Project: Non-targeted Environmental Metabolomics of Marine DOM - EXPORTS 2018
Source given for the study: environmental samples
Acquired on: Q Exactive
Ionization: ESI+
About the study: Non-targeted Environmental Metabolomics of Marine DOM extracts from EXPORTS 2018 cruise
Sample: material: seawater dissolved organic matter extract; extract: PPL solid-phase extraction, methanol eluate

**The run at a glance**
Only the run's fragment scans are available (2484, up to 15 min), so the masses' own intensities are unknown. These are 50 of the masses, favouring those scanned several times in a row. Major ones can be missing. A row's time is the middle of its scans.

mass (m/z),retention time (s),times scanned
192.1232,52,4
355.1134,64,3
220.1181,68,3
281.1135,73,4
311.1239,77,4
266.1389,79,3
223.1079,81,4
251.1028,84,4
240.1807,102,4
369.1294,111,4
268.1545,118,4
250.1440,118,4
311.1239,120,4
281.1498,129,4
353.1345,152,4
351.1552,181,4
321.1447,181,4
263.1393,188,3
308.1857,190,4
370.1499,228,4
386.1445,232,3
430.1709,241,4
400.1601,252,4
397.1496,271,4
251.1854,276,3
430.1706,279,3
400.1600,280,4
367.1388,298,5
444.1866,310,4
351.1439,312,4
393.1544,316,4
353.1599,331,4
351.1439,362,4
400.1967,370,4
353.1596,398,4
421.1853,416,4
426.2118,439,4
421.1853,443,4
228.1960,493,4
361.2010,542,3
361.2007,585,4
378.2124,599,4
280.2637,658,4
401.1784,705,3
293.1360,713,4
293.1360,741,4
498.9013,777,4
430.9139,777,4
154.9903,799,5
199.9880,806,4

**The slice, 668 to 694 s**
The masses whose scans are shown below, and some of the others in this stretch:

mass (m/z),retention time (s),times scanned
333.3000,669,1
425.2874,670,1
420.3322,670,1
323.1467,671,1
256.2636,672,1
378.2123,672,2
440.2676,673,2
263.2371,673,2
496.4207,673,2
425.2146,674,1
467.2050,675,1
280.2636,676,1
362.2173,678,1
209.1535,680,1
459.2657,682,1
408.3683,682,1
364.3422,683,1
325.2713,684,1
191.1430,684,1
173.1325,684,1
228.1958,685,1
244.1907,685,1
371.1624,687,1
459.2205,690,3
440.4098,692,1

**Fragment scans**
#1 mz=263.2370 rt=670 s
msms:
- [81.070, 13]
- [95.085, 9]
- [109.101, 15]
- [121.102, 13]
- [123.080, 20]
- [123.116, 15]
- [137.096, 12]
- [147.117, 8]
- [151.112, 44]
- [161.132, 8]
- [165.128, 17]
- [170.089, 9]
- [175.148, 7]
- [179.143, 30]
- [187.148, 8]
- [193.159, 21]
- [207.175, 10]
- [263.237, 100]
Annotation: The ion is C18H31O+. Confidence 0.99.
Peak assignments: 263.237 = C18H31O+ precursor | 207.175 = C14H23O+ (C4H8 lost) | 193.159 = C13H21O+ (C5H10 lost) | 179.143 = C12H19O+ (C6H12 lost) | 175.148 = C13H19+ (C5H12O lost) | 165.128 = C11H17O+ (C7H14 lost) | 161.132 = C12H17+ | 151.112 = C10H15O+ | 147.117 = C11H15+ | 137.096 = C9H13O+ | 123.116 = C9H15+ | 123.080 = C8H11O+ | 121.102 = C9H13+ | 109.101 = C8H13+ | 95.085 = C7H11+ | 81.070 = C6H9+
Possible structures for C18H30O [M+H]+ (probability): 1-nona-1,3-dienoxynona-1,3-diene, CCCCCC=CC=COC=CC=CCCCCC, p=18% | not listed, p=82%

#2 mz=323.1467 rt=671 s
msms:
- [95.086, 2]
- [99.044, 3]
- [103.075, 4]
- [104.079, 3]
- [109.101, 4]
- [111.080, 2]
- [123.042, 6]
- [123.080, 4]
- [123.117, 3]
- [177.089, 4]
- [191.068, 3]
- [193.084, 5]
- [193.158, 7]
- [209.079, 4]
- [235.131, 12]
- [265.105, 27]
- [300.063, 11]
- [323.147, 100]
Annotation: C15H24NaO6+; most likely C15H24O6 as [M+Na]+. No structure assigned. Confidence 0.91.
Peak assignments: 323.147 = C15H24NaO6+ precursor | 265.105 = C12H18NaO5+ (C3H6O lost) | 235.131 = C12H20NaO3+ (C3H4O3 lost) | 209.079 = C9H14NaO4+ | 193.158 = C13H21O+ | 193.084 = C9H14NaO3+ | 191.068 = C9H12NaO3+ | 177.089 = C9H14NaO2+ | 123.117 = C9H15+ | 123.080 = C8H11O+ | 123.042 = C5H8NaO2+ | 111.080 = C7H11O+ | 109.101 = C8H13+ | 103.075 = C5H11O2+ | 99.044 = C5H7O2+ | 95.086 = C7H11+

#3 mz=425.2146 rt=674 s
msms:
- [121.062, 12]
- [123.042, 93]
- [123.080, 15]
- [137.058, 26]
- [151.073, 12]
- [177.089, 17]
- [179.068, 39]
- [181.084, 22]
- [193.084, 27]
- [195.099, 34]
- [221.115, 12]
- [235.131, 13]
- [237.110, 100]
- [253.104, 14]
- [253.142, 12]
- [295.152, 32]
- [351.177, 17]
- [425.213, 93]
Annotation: C20H34NaO8+; most likely C20H34O8 as [M+Na]+. No structure assigned. Confidence 0.92.
Peak assignments: 425.213 = C20H34NaO8+ precursor | 351.177 = C17H28NaO6+ (C3H6O2 lost) | 295.152 = C14H24NaO5+ | 253.142 = C12H22NaO4+ | 253.104 = C11H18NaO5+ | 237.110 = C11H18NaO4+ | 235.131 = C12H20NaO3+ | 221.115 = C11H18NaO3+ | 195.099 = C9H16NaO3+ | 193.084 = C9H14NaO3+ | 181.084 = C8H14NaO3+ | 179.068 = C8H12NaO3+ | 177.089 = C9H14NaO2+ | 151.073 = C7H12NaO2+ | 137.058 = C6H10NaO2+ | 123.080 = C8H11O+ | 123.042 = C5H8NaO2+ | 121.062 = C6H10NaO+

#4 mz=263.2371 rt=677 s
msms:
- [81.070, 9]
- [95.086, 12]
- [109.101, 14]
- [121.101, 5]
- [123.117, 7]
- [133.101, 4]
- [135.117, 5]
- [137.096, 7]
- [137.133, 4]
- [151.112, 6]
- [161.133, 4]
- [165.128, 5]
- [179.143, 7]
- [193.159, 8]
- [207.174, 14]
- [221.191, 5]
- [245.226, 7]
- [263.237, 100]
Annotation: The ion is C18H31O+. Confidence 1.00.
Peak assignments: 263.237 = C18H31O+ precursor | 245.226 = C18H29+ (H2O lost) | 221.191 = C15H25O+ (C3H6 lost) | 207.174 = C14H23O+ (C4H8 lost) | 193.159 = C13H21O+ (C5H10 lost) | 179.143 = C12H19O+ (C6H12 lost) | 165.128 = C11H17O+ (C7H14 lost) | 161.133 = C12H17+ | 151.112 = C10H15O+ | 137.133 = C10H17+ | 137.096 = C9H13O+ | 135.117 = C10H15+ | 133.101 = C10H13+ | 123.117 = C9H15+ | 121.101 = C9H13+ | 109.101 = C8H13+ | 95.086 = C7H11+ | 81.070 = C6H9+

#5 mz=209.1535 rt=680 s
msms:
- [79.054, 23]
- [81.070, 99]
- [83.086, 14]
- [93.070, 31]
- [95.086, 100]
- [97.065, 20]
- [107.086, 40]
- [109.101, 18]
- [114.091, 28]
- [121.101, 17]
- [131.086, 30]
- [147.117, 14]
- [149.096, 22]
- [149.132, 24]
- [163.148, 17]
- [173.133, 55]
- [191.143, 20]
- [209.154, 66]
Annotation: The ion is C13H21O2+. Confidence 1.00.
Peak assignments: 209.154 = C13H21O2+ precursor | 191.143 = C13H19O+ (H2O lost) | 173.133 = C13H17+ (2 H2O lost) | 163.148 = C12H19+ (CH2O2 lost) | 149.132 = C11H17+ (C2H4O2 lost) | 149.096 = C10H13O+ (C3H8O lost) | 147.117 = C11H15+ (C2H6O2 lost) | 131.086 = C10H11+ | 121.101 = C9H13+ (C4H8O2 lost) | 109.101 = C8H13+ | 107.086 = C8H11+ | 97.065 = C6H9O+ | 95.086 = C7H11+ | 93.070 = C7H9+ | 83.086 = C6H11+ | 81.070 = C6H9+ | 79.054 = C6H7+

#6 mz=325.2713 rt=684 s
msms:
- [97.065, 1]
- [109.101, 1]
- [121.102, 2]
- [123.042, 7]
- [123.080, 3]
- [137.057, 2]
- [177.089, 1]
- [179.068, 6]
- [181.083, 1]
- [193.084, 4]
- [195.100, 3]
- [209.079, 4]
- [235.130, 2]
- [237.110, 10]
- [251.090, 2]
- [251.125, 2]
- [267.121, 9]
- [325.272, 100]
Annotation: Low-mass fragments fit 123.080 C8H11O+, 121.102 C9H13+, 109.101 C8H13+, 97.065 C6H9O+. No formula scored well. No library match.

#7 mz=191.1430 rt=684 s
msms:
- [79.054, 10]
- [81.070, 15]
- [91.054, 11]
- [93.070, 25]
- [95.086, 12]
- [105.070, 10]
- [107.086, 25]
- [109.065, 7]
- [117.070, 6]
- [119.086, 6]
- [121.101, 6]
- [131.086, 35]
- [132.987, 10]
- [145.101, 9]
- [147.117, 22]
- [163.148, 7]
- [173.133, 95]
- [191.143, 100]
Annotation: The ion is C13H19O+. Confidence 1.00.
Peak assignments: 191.143 = C13H19O+ precursor | 173.133 = C13H17+ (H2O lost) | 163.148 = C12H19+ (CO lost) | 147.117 = C11H15+ (C2H4O lost) | 145.101 = C11H13+ (C2H6O lost) | 131.086 = C10H11+ (C3H8O lost) | 121.101 = C9H13+ (C4H6O lost) | 119.086 = C9H11+ (C4H8O lost) | 117.070 = C9H9+ (C4H10O lost) | 109.065 = C7H9O+ (C6H10 lost) | 107.086 = C8H11+ (C5H8O lost) | 105.070 = C8H9+ (C5H10O lost) | 95.086 = C7H11+ (C6H8O lost) | 93.070 = C7H9+ (C6H10O lost) | 91.054 = C7H7+ | 81.070 = C6H9+ | 79.054 = C6H7+

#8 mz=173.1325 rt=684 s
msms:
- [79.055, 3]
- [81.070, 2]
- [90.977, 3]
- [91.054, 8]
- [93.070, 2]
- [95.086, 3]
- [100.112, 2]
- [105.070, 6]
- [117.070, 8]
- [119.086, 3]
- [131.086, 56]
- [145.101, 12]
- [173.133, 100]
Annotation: The ion is C13H17+. Confidence 0.99.
Peak assignments: 173.133 = C13H17+ precursor | 145.101 = C11H13+ (C2H4 lost) | 131.086 = C10H11+ (C3H6 lost) | 119.086 = C9H11+ (C4H6 lost) | 117.070 = C9H9+ (C4H8 lost) | 105.070 = C8H9+ (C5H8 lost) | 95.086 = C7H11+ (C6H6 lost) | 93.070 = C7H9+ (C6H8 lost) | 91.054 = C7H7+ (C6H10 lost) | 81.070 = C6H9+ (C7H8 lost) | 79.055 = C6H7+ (C7H10 lost)

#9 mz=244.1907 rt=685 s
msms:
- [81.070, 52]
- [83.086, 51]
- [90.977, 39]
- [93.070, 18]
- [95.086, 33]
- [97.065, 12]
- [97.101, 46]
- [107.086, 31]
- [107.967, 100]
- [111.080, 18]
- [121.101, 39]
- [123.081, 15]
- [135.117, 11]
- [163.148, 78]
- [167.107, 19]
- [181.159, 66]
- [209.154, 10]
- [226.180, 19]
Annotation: C13H26NO3+; most likely C13H25NO3 as [M+H]+. No structure assigned. Confidence 0.92.
Peak assignments: 226.180 = C13H24NO2+ (H2O lost) | 209.154 = C13H21O2+ (H2O + NH3 lost) | 181.159 = C12H21O+ (CH5NO2 lost) | 167.107 = C10H15O2+ | 163.148 = C12H19+ | 135.117 = C10H15+ | 123.081 = C8H11O+ | 121.101 = C9H13+ | 111.080 = C7H11O+ | 107.086 = C8H11+ | 97.101 = C7H13+ | 97.065 = C6H9O+ | 95.086 = C7H11+ | 93.070 = C7H9+ | 83.086 = C6H11+ | 81.070 = C6H9+
Possible structures for C13H25NO3 [M+H]+ (probability): 13-amino-13-oxotridecanoic acid, NC(=O)CCCCCCCCCCCC(=O)O (in silico), p=12% | not listed, p=88%

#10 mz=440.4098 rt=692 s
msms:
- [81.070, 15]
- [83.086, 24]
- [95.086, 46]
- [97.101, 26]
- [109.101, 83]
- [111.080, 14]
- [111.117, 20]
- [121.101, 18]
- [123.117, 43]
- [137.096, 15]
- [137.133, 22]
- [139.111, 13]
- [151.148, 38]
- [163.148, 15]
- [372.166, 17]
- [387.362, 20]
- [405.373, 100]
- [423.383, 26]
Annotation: The ion is C27H54NO3+. Confidence 0.98.
Peak assignments: 423.383 = C27H51O3+ (NH3 lost) | 405.373 = C27H49O2+ (H2O + NH3 lost) | 387.362 = C27H47O+ (2 H2O + NH3 lost) | 163.148 = C12H19+ | 151.148 = C11H19+ | 139.111 = C9H15O+ | 137.133 = C10H17+ | 137.096 = C9H13O+ | 123.117 = C9H15+ | 121.101 = C9H13+ | 111.117 = C8H15+ | 111.080 = C7H11O+ | 109.101 = C8H13+ | 97.101 = C7H13+ | 95.086 = C7H11+ | 83.086 = C6H11+ | 81.070 = C6H9+

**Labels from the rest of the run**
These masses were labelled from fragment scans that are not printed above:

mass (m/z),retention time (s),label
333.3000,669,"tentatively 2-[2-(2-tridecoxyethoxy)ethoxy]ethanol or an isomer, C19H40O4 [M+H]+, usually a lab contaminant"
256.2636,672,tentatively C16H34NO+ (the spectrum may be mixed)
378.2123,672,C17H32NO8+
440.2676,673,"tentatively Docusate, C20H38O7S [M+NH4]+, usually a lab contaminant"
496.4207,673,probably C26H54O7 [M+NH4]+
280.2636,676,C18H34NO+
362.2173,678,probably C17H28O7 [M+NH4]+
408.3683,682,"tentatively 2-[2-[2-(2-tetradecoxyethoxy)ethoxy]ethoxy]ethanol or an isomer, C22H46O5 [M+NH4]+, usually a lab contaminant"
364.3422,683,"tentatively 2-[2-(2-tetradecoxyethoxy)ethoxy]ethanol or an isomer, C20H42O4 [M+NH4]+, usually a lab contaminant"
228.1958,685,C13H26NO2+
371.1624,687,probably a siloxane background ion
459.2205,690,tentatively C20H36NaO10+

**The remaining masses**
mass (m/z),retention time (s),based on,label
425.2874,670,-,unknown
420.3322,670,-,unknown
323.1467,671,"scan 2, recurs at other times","probably C15H24O6 [M+Na]+ (perhaps background, or a peak's tail)"
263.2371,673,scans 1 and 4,C18H31O+
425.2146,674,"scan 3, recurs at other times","probably C20H34O8 [M+Na]+ (perhaps background, or a peak's tail)"
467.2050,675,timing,"probably [M+2Na-H]+ of the molecule that gives 440.2676 (tentatively Docusate), usually a lab contaminant"
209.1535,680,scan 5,C13H21O2+
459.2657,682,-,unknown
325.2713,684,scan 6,unknown
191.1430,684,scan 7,C13H19O+
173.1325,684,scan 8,C13H17+
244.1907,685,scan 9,probably C13H25NO3 [M+H]+
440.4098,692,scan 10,C27H54NO3+

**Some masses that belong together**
- At 673 s, 2 masses probably come from one molecule, tentatively Docusate (C20H38O7S), usually a lab contaminant: 440.2676 [M+NH4]+ and 467.2050 [M+2Na-H]+.